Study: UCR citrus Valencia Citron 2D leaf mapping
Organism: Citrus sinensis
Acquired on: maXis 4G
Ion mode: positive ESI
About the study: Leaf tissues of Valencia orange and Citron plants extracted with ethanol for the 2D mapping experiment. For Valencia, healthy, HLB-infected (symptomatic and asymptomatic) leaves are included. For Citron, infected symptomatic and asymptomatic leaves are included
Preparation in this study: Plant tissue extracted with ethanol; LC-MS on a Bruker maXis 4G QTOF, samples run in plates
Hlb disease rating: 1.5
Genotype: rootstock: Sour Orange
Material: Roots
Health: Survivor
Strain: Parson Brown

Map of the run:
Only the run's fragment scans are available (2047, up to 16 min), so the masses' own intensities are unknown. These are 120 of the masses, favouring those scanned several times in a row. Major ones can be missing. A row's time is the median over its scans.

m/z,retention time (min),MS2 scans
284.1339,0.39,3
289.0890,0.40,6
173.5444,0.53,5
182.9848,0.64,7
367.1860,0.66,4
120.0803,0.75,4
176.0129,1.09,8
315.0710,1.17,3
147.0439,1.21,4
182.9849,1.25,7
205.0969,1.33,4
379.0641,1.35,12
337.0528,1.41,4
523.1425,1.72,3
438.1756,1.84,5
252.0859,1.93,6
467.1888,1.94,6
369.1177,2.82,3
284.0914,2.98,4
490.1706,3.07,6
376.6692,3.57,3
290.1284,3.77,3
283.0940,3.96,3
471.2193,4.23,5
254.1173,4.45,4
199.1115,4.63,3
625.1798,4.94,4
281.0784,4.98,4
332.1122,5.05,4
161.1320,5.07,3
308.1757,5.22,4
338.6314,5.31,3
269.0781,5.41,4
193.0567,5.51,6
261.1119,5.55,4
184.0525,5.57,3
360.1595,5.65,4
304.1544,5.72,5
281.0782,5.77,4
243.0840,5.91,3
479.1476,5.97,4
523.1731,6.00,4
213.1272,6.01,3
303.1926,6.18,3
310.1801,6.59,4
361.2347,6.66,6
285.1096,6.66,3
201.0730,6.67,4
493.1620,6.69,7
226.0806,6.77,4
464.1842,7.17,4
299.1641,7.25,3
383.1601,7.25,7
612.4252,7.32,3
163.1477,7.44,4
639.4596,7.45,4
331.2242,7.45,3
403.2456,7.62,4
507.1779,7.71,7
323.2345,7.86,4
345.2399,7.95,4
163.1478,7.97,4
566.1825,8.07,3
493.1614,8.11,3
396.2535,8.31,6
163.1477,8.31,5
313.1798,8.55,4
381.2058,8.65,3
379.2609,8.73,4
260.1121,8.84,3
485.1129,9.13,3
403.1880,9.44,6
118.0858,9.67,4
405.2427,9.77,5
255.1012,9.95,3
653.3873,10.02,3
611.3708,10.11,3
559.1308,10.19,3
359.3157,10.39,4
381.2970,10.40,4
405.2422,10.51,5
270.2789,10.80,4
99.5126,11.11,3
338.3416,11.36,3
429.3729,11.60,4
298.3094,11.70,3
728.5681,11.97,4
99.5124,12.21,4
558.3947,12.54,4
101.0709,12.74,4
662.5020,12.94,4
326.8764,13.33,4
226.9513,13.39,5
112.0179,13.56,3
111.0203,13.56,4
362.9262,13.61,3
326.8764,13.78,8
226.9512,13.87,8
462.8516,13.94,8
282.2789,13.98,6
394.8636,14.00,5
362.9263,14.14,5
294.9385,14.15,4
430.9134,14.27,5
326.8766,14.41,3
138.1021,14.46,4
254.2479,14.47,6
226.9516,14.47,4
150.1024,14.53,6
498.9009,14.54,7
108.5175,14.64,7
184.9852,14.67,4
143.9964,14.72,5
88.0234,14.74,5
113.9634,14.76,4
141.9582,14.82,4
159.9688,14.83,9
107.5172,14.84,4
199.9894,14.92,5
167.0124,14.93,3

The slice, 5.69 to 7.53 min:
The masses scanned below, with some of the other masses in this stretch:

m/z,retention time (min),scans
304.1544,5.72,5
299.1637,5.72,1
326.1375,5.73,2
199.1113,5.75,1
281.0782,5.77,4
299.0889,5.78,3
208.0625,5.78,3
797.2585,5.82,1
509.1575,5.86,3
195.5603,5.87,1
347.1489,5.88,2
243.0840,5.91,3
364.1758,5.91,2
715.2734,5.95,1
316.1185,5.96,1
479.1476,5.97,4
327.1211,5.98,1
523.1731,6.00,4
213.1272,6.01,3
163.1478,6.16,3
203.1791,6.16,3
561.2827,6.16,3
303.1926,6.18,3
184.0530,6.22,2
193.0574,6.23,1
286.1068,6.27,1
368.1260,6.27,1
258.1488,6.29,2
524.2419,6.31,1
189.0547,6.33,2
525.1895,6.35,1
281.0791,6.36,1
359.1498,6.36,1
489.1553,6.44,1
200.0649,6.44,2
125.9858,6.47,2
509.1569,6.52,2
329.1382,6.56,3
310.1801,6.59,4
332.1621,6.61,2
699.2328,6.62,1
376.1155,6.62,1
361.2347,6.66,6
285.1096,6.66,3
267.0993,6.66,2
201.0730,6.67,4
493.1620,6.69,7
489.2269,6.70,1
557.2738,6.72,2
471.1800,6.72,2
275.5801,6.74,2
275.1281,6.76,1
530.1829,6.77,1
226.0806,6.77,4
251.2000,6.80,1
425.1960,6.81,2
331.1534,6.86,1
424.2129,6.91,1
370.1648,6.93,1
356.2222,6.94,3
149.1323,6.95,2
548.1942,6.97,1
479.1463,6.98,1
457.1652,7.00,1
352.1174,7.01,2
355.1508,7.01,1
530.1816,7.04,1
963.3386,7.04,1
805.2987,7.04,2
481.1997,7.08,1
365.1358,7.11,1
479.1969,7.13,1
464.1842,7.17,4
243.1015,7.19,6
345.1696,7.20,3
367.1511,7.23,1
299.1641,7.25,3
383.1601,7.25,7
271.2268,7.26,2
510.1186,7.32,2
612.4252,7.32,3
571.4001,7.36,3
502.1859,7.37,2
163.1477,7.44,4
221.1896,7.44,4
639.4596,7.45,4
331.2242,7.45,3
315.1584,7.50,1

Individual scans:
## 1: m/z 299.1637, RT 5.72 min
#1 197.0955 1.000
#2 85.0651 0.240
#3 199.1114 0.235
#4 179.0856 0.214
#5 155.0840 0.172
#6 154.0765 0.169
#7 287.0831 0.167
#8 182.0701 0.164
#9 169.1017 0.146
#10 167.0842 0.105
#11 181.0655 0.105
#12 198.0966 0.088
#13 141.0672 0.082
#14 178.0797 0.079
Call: Ion formula C19H23O3+; adduct and structure open. A better scan would help confirm this. Estimated probability 0.96.
Peaks:
- 199.1114 = C14H15O+ (C5H8O2 lost)
- 197.0955 = C14H13O+ (C5H10O2 lost)
- 179.0856 = C14H11+ (C5H12O3 lost)
- 167.0842 = C13H11+ (C6H12O3 lost)
- 154.0765 = C12H10+•
- 85.0651 = C5H9O+

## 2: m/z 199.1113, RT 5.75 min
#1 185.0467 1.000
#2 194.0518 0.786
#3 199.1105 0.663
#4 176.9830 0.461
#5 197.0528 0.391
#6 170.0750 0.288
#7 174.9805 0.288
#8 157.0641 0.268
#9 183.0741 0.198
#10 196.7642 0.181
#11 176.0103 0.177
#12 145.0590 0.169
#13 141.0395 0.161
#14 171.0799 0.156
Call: Losses from the precursor: C2H4 to 171.0799, C3H6 to 157.0641. No formula scored well. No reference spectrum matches.

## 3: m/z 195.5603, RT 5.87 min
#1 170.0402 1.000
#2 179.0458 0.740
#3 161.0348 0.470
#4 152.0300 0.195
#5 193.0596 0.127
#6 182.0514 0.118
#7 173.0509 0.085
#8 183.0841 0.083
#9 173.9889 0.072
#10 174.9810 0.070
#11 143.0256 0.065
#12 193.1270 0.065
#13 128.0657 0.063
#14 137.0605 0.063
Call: No formula scored well. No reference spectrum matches.

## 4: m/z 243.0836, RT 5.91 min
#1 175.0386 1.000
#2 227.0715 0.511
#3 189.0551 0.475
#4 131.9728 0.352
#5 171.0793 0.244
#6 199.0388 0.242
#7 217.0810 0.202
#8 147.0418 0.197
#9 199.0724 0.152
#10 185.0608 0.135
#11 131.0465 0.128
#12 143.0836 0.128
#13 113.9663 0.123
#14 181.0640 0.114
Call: No formula scored well. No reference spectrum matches.

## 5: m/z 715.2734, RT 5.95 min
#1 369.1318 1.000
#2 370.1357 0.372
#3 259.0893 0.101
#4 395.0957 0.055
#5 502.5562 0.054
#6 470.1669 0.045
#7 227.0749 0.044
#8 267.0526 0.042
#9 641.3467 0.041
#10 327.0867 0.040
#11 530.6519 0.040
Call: Ion formula C38H44NaO12+; adduct and structure open. A better scan would help confirm this. Estimated probability 0.92.
Peaks:
- 395.0957 = C18H19O10+
- 369.1318 = C21H21O6+
- 327.0867 = C18H15O6+
- 227.0749 = C7H15O8+

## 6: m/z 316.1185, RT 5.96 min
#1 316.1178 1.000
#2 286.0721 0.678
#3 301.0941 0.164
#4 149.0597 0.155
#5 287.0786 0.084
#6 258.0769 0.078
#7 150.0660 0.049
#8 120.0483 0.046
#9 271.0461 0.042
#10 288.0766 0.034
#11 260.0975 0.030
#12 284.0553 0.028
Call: Ion formula C17H18NO5+; adduct and structure open. A better scan would help confirm this.

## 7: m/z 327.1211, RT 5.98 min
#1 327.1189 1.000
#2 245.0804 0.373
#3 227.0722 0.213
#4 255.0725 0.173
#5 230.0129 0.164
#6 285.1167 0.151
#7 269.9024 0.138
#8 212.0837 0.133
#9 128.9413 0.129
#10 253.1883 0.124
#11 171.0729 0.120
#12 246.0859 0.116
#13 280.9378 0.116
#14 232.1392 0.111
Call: Best ion formula, uncertain: C17H20NaO5+. A better scan would help confirm this.

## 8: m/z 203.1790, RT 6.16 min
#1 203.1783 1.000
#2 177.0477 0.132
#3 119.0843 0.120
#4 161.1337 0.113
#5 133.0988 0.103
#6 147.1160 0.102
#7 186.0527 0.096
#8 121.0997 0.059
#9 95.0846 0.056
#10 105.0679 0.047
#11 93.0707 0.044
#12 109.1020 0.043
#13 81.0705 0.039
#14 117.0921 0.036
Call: Ion formula C15H23+; adduct and structure open.

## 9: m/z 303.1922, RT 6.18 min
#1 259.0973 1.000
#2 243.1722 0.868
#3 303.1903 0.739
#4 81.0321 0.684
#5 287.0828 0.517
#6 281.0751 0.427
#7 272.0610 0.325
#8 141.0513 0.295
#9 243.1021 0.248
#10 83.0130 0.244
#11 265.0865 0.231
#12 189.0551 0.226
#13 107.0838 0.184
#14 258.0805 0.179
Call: Best ion formula, uncertain: C17H28NaO3+. A better scan would help confirm this. Some main peaks are unassigned, so the spectrum may be mixed.

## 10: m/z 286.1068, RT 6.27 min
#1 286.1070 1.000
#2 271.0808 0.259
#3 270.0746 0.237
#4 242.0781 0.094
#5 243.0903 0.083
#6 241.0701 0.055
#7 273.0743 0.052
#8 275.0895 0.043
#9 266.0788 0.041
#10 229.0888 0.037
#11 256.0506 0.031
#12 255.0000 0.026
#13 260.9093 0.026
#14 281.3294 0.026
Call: Best ion formula, uncertain: C16H16NO4+.

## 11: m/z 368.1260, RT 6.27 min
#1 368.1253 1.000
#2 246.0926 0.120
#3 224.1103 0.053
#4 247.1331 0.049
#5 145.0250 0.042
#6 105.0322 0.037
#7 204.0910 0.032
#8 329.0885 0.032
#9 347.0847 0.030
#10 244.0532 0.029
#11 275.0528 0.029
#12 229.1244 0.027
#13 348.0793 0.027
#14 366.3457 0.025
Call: Best ion formula, uncertain: C22H19NNaO3+. This ion alone may not settle the call.

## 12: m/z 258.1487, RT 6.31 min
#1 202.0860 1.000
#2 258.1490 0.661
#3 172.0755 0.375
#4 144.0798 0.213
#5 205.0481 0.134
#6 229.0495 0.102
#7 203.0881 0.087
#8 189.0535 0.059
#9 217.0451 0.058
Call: Likely formula C16H19NO2 ([M+H]+, ion C16H20NO2+). Estimated probability 0.83. Class: Quinolines and derivatives.
Structure candidates for C16H19NO2 [M+H]+, most likely first:
- 4-methoxy-1-methyl-3-(3-methylbut-2-enyl)quinolin-2-one, COc1c(CC=C(C)C)c(=O)n(C)c2ccccc12 0.31
- other 0.69
Peaks:
- 258.1490 = C16H20NO2+ precursor
- 202.0860 = C12H12NO2+ (C4H8 lost)
- 172.0755 = C11H10NO+ (C5H10O lost)
- 144.0798 = C10H10N+ (C6H10O2 lost)

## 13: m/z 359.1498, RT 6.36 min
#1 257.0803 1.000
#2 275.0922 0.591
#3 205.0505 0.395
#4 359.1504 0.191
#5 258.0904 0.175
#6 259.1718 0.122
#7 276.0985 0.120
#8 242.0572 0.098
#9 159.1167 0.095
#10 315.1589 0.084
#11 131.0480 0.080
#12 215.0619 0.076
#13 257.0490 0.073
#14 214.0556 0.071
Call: Best ion formula, uncertain: C20H23O6+.

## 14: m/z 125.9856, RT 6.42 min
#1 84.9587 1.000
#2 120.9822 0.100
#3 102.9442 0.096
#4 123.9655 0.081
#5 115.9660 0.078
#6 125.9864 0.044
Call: Reads as inorganic or metal-containing ion. Estimated probability 0.65.

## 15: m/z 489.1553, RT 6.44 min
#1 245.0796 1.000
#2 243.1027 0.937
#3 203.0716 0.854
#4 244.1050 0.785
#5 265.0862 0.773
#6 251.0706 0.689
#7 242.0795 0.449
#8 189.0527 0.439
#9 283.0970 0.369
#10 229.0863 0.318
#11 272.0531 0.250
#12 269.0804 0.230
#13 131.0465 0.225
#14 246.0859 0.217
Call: Best ion formula, uncertain: C28H25O8+. A better scan would help confirm this.

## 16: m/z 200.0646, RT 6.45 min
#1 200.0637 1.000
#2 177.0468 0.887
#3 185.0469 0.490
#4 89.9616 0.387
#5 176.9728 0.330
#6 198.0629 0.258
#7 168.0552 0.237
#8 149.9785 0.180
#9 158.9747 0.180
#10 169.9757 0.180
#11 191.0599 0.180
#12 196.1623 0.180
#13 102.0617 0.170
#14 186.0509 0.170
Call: No formula scored well. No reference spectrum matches.

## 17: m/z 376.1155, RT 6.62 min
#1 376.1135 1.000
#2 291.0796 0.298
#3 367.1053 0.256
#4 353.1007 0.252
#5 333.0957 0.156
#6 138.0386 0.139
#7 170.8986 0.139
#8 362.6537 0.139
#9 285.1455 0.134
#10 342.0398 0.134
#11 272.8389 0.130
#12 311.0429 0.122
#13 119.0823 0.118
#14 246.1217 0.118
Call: Best ion formula, uncertain: C20H19NNaO5+. This ion alone may not settle the call. Some main peaks are unassigned, so the spectrum may be mixed.

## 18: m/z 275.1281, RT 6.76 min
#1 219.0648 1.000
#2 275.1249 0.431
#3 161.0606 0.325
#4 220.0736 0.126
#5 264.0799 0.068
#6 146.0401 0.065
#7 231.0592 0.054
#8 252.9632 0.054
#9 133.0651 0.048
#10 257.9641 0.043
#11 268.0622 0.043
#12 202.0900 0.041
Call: Likely formula C16H18O4 ([M+H]+, ion C16H19O4+). A better scan would help confirm this. Estimated probability 0.82.
Structure candidates for C16H18O4 [M+H]+, most likely first:
- Coumurrayin, COc1cc(OC)c2ccc(=O)oc2c1CC=C(C)C 0.25
- COc1ccc2oc(=O)c(CC=C(C)C)c(O)c2c1C 0.03
- other 0.72
Peaks:
- 275.1249 = C16H19O4+ precursor
- 219.0648 = C12H11O4+ (C4H8 lost)
- 133.0651 = C9H9O+ (C7H10O3 lost)

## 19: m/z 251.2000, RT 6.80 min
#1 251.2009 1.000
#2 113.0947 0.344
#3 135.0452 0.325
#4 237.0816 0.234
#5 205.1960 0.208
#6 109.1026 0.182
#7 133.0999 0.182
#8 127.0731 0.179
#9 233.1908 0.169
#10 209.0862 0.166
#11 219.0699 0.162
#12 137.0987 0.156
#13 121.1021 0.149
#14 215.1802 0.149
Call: Best ion formula, uncertain: C16H27O2+.

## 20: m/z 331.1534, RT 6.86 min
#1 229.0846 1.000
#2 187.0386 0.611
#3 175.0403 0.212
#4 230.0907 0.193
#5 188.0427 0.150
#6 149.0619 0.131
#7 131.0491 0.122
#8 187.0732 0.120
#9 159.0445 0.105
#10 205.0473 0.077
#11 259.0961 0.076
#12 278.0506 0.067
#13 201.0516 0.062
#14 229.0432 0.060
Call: Likely formula C19H22O5 ([M+H]+, ion C19H23O5+). A better scan would help confirm this. Estimated probability 0.79.
Structure candidates for C19H22O5 [M+H]+, most likely first:
- columbianetin isovalerate, CC(C)CC(=O)OC(C)(C)C1Cc2c(ccc3ccc(=O)oc23)O1 0.12
- CCC(C)C(=O)OC(C)(C)C1Cc2c(ccc3ccc(=O)oc23)O1 0.04
- other 0.84
Peaks:
- 259.0961 = C15H15O4+ (C4H8O lost)
- 229.0846 = C14H13O3+ (C5H10O2 lost)
- 187.0386 = C11H7O3+ (C8H16O2 lost)
- 159.0445 = C10H7O2+ (C9H16O3 lost)
- 131.0491 = C9H7O+

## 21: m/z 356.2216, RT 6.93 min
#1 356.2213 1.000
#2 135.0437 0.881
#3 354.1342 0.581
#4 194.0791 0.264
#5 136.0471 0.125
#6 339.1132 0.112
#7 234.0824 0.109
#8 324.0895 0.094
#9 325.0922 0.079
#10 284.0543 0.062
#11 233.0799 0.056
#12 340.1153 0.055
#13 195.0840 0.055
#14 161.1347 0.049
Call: Best ion formula, uncertain: C22H30NO3+. A better scan would help confirm this.

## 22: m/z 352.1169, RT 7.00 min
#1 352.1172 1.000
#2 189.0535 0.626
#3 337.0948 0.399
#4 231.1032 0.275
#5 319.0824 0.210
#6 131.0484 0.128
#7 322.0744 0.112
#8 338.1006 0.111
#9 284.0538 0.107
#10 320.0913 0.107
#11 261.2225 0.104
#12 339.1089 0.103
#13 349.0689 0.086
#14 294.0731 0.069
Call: Likely formula C20H17NO5 ([M+H]+, ion C20H18NO5+). Estimated probability 0.72.
Peaks:
- 352.1172 = C20H18NO5+ precursor
- 339.1089 = C19H17NO5+•
- 337.0948 = C19H15NO5+•
- 320.0913 = C19H14NO4+ (CH4O lost)
- 319.0824 = C19H13NO4+•
- 284.0538 = C15H10NO5+ (C5H8 lost)
- 231.1032 = C17H13N+•
- 189.0535 = C11H9O3+ (C9H9NO2 lost)
- 131.0484 = C9H7O+

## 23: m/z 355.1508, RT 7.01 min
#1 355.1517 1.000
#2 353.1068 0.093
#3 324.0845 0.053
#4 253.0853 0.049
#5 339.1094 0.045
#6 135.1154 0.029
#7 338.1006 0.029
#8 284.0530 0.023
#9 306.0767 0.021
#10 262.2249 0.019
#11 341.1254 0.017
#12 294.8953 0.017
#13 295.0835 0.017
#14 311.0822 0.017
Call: Best ion formula, uncertain: C19H24NaO5+. This ion alone may not settle the call.

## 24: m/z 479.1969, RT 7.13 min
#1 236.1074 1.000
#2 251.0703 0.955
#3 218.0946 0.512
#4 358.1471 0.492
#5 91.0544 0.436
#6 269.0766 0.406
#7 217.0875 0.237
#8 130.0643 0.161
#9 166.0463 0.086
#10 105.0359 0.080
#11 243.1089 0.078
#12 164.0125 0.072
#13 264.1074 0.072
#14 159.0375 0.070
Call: Low-mass fragments fit 130.0643 C9H8N+, 91.0544 C7H7+. Commonly read as 130.0643 (indole methylene), 91.0544 (benzyl or tropylium), though other structures fit. No formula scored well. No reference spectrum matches.

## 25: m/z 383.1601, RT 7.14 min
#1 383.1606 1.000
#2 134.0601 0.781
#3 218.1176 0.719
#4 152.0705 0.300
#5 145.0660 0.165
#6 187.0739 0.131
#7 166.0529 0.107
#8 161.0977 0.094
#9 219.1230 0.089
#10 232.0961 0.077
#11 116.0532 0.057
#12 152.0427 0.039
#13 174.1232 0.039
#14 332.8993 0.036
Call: Likely formula C21H22N2O5 ([M+H]+, ion C21H23N2O5+). Estimated probability 0.92.
Peaks:
- 383.1606 = C21H23N2O5+ precursor
- 232.0961 = C13H14NO3+ (C8H9NO2 lost)
- 218.1176 = C13H16NO2+ (C8H7NO3 lost)
- 187.0739 = C12H11O2+ (C9H12N2O3 lost)
- 166.0529 = C11H6N2+•
- 152.0705 = C8H10NO2+
- 134.0601 = C8H8NO+

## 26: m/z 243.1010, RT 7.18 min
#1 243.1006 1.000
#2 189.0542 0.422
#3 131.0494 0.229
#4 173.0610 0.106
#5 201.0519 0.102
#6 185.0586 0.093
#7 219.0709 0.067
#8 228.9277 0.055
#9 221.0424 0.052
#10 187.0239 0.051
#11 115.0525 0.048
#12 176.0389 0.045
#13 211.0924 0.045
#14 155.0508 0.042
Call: Ion formula C15H15O3+; adduct and structure open. Estimated probability 0.99. Class: Coumarins and derivatives.
Structure candidates, most likely first:
- Auraptenol, C=C(C)C(O)Cc1c(OC)ccc2ccc(=O)oc12 as [M+H-H2O]+ 0.20
- 7-methoxy-8-[(1Z,3E)-penta-1,3-dienyl]chromen-2-one, CC=CC=Cc1c(OC)ccc2ccc(=O)oc12 as [M+H]+ 0.03
- other 0.77
Peaks:
- 243.1006 = C15H15O3+ precursor
- 189.0542 = C11H9O3+ (C4H6 lost)
- 185.0586 = C12H9O2+ (C3H6O lost)
- 131.0494 = C9H7O+ (C6H8O2 lost)

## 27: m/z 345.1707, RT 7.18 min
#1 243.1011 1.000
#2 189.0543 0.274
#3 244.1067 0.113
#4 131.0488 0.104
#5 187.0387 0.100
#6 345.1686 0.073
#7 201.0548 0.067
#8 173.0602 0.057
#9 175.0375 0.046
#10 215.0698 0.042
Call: Likely formula C20H24O5 ([M+H]+, ion C20H25O5+). Estimated probability 0.94.
Structure candidates for C20H24O5 [M+H]+, most likely first:
- C=C(C)C(COC(=O)CC(C)C)c1c(OC)ccc2ccc(=O)oc12 0.07
- COc1ccc2ccc(=O)oc2c1CC=C(C)COC(=O)CC(C)C 0.05
- other 0.88
Peaks:
- 345.1686 = C20H25O5+ precursor
- 243.1011 = C15H15O3+ (C5H10O2 lost)
- 215.0698 = C13H11O3+ (C7H14O2 lost)
- 201.0548 = C12H9O3+ (C8H16O2 lost)
- 189.0543 = C11H9O3+ (C9H16O2 lost)
- 187.0387 = C11H7O3+ (C9H18O2 lost)
- 175.0375 = C10H7O3+ (C10H18O2 lost)
- 173.0602 = C11H9O2+ (C9H16O3 lost)
- 131.0488 = C9H7O+

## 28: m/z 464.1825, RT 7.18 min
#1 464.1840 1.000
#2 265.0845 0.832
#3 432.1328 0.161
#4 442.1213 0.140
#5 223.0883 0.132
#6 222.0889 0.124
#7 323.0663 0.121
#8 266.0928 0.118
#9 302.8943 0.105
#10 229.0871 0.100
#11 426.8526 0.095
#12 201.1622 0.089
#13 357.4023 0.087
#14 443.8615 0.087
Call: Ranked ion formulas (unconfirmed): C23H31NO7P+ 0.13. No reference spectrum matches.

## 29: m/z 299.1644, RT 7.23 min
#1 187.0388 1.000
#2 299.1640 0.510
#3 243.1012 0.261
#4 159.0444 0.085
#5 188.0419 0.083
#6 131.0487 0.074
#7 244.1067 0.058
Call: Likely formula C19H22O3 ([M+H]+, ion C19H23O3+). Estimated probability 0.95.
Peaks:
- 299.1640 = C19H23O3+ precursor
- 243.1012 = C15H15O3+ (C4H8 lost)
- 187.0388 = C11H7O3+ (C8H16 lost)
- 159.0444 = C10H7O2+ (C9H16O lost)
- 131.0487 = C9H7O+ (C10H16O2 lost)

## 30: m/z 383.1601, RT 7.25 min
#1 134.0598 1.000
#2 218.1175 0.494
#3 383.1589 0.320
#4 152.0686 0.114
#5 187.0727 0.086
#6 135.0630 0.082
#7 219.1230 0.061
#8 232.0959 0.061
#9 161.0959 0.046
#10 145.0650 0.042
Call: Likely formula C21H22N2O5 ([M+H]+, ion C21H23N2O5+). Estimated probability 0.95.
Peaks:
- 383.1589 = C21H23N2O5+ precursor
- 232.0959 = C13H14NO3+ (C8H9NO2 lost)
- 218.1175 = C13H16NO2+ (C8H7NO3 lost)
- 161.0959 = C11H13O+
- 145.0650 = C10H9O+
- 134.0598 = C8H8NO+

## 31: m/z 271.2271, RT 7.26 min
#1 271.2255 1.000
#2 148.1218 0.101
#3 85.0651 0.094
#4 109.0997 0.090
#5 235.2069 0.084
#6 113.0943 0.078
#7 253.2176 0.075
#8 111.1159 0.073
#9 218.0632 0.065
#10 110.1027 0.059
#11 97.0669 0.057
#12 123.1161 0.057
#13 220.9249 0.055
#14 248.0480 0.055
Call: Ion formula C16H31O3+; adduct and structure open. A better scan would help confirm this.

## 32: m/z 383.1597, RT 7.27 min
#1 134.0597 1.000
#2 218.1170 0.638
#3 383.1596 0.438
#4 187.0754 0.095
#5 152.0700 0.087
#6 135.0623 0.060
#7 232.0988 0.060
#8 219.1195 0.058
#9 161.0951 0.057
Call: Likely formula C21H22N2O5 ([M+H]+, ion C21H23N2O5+). Estimated probability 0.95.
Peaks:
- 383.1596 = C21H23N2O5+ precursor
- 218.1170 = C13H16NO2+ (C8H7NO3 lost)
- 187.0754 = C12H11O2+ (C9H12N2O3 lost)
- 161.0951 = C11H13O+
- 152.0700 = C8H10NO2+
- 134.0597 = C8H8NO+

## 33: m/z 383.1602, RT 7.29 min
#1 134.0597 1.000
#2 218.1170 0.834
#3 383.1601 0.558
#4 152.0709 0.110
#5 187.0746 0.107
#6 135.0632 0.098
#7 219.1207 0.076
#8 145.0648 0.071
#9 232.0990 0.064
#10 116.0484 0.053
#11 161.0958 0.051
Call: Likely formula C21H22N2O5 ([M+H]+, ion C21H23N2O5+). Estimated probability 0.94.
Peaks:
- 383.1601 = C21H23N2O5+ precursor
- 218.1170 = C13H16NO2+ (C8H7NO3 lost)
- 187.0746 = C12H11O2+ (C9H12N2O3 lost)
- 161.0958 = C11H13O+
- 152.0709 = C8H10NO2+
- 145.0648 = C10H9O+
- 134.0597 = C8H8NO+
- 116.0484 = C8H6N+

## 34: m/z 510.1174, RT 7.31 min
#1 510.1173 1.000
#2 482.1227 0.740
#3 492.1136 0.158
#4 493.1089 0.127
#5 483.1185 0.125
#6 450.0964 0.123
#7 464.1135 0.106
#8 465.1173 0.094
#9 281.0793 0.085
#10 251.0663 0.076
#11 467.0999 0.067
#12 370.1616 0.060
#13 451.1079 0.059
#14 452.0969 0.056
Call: Best ion formula, uncertain: C29H20NO8+. Estimated probability 0.58.
Structure candidates for C29H21NO9 [M+H-H2O]+, most likely first:
- COc1cc2oc3c(c(=O)c2cc1OC)C(=O)c1c(ccc2cc4c(c(O)c12)C(=O)N1CCOC1(C)C4)C3=O 0.19
- other 0.81
Peaks:
- 510.1173 = C29H20NO8+ precursor
- 482.1227 = C28H20NO7+ (CO lost)
- 465.1173 = C28H19NO6+•
- 464.1135 = C28H18NO6+ (CH2O2 lost)
- 450.0964 = C27H16NO6+ (C2H4O2 lost)
- 281.0793 = C17H13O4+

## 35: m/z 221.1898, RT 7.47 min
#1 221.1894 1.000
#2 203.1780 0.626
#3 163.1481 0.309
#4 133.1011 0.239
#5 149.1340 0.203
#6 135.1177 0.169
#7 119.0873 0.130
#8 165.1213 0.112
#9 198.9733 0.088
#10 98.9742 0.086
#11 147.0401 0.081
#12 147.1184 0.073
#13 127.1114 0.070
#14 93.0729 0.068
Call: Ion formula C15H25O+; adduct and structure open. Estimated probability 1.00.
Structure candidates for C15H24O [M+H]+, most likely first:
- b-Caryophyllene oxide, C=C1CCC2OC2(C)CCC2C1CC2(C)C 0.25
- C=C1CC2C(CCC3(C)OC3C1)CC2(C)C 0.05
- C=C1CCCC2OC2(C)CC2C1CC2(C)C 0.04
- C=C1CCC2OC2(C)CCC2(C)C(C)CC12 0.03
- other 0.63
Peaks:
- 221.1894 = C15H25O+ precursor
- 203.1780 = C15H23+ (H2O lost)
- 163.1481 = C12H19+ (C3H6O lost)
- 133.1011 = C10H13+ (C5H12O lost)
- 127.1114 = C8H15O+ (C7H10 lost)

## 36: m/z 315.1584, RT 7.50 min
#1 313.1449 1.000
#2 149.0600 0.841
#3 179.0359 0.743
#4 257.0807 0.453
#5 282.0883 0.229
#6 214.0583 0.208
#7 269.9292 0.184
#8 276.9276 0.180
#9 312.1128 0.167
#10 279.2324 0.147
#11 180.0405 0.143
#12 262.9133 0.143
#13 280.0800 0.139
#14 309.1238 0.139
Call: Best ion formula, uncertain: C19H23O4+. Some main peaks are unassigned, so the spectrum may be mixed.

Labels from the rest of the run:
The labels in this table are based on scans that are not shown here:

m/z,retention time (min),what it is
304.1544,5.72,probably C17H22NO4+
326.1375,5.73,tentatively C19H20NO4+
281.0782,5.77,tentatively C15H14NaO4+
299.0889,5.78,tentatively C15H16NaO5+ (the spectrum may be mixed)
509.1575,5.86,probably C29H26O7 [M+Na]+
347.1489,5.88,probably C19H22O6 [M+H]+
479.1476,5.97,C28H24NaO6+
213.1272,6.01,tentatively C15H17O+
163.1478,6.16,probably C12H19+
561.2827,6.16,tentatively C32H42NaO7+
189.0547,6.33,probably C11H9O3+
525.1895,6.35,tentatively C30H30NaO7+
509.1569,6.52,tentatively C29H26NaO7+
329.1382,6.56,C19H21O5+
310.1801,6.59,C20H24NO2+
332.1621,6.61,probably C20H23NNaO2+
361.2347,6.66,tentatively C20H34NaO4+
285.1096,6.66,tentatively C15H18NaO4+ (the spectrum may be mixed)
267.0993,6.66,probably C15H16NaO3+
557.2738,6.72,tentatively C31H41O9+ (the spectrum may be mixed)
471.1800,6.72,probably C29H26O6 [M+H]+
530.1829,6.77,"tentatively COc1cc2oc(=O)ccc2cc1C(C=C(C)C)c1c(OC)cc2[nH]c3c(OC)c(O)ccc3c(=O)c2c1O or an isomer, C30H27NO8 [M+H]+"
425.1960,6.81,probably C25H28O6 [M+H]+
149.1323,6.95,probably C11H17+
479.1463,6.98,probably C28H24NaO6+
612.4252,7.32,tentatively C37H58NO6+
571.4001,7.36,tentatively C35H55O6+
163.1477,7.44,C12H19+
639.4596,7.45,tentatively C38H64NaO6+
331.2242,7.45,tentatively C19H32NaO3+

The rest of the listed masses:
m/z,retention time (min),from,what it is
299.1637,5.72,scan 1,probably C19H23O3+
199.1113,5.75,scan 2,no label
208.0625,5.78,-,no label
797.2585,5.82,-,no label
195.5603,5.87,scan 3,no label
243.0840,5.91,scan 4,no label
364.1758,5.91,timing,probably [M+NH4]+ of the molecule that gives 347.1489 (C19H22O6)
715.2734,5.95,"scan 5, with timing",probably [2M+Na]+ of the molecule that gives 347.1489 (C19H22O6)
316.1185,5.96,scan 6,probably C17H18NO5+
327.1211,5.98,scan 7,tentatively C17H20NaO5+
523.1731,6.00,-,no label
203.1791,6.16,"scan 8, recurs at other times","probably C15H23+ (perhaps background, or a peak's tail)"
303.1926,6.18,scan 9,tentatively C17H28NaO3+ (the spectrum may be mixed)
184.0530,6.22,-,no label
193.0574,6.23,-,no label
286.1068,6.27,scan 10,tentatively C16H16NO4+
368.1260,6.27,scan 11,tentatively C22H19NNaO3+
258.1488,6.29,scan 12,probably C16H19NO2 [M+H]+
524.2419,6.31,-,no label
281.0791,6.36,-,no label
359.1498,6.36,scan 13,tentatively C20H23O6+
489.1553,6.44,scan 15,tentatively C28H25O8+
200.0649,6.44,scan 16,no label
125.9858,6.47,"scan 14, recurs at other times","probably an inorganic or metal-containing ion (perhaps background, or a peak's tail)"
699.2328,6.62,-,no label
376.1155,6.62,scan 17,tentatively C20H19NNaO5+ (the spectrum may be mixed)
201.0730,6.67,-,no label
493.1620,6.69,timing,probably [M+Na]+ of the molecule that gives 471.1800 (C29H26O6)
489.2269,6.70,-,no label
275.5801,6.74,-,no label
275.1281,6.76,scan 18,probably C16H18O4 [M+H]+
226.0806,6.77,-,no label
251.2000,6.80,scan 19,tentatively C16H27O2+
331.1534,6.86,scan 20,probably C19H22O5 [M+H]+
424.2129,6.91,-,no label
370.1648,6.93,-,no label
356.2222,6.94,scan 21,tentatively C22H30NO3+
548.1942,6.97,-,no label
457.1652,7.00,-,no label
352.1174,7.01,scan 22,probably C20H17NO5 [M+H]+
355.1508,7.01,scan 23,tentatively C19H24NaO5+
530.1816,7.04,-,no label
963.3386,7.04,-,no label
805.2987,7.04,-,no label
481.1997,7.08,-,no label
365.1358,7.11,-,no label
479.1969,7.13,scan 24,no label
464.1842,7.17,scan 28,no label
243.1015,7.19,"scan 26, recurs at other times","C15H15O3+ (perhaps background, or a peak's tail)"
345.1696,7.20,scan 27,probably C20H24O5 [M+H]+
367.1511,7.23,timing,probably [M+Na]+ of the molecule that gives 345.1696 (C20H24O5)
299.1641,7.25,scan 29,probably C19H22O3 [M+H]+
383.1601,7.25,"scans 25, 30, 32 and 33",probably C21H22N2O5 [M+H]+
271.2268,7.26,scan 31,probably C16H31O3+
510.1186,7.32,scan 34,tentatively C29H20NO8+
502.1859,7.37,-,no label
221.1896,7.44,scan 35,C15H25O+
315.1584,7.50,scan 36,tentatively C19H23O4+ (the spectrum may be mixed)

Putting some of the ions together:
- At 5.88 min, 3 masses probably come from one molecule, C19H22O6: 347.1489 [M+H]+, 364.1758 [M+NH4]+ and 715.2734 [2M+Na]+.
- At 6.72 min, 2 masses probably come from one molecule, C29H26O6: 471.1800 [M+H]+ and 493.1620 [M+Na]+.
- At 7.20 min, 2 masses probably come from one molecule, C20H24O5: 345.1696 [M+H]+ and 367.1511 [M+Na]+.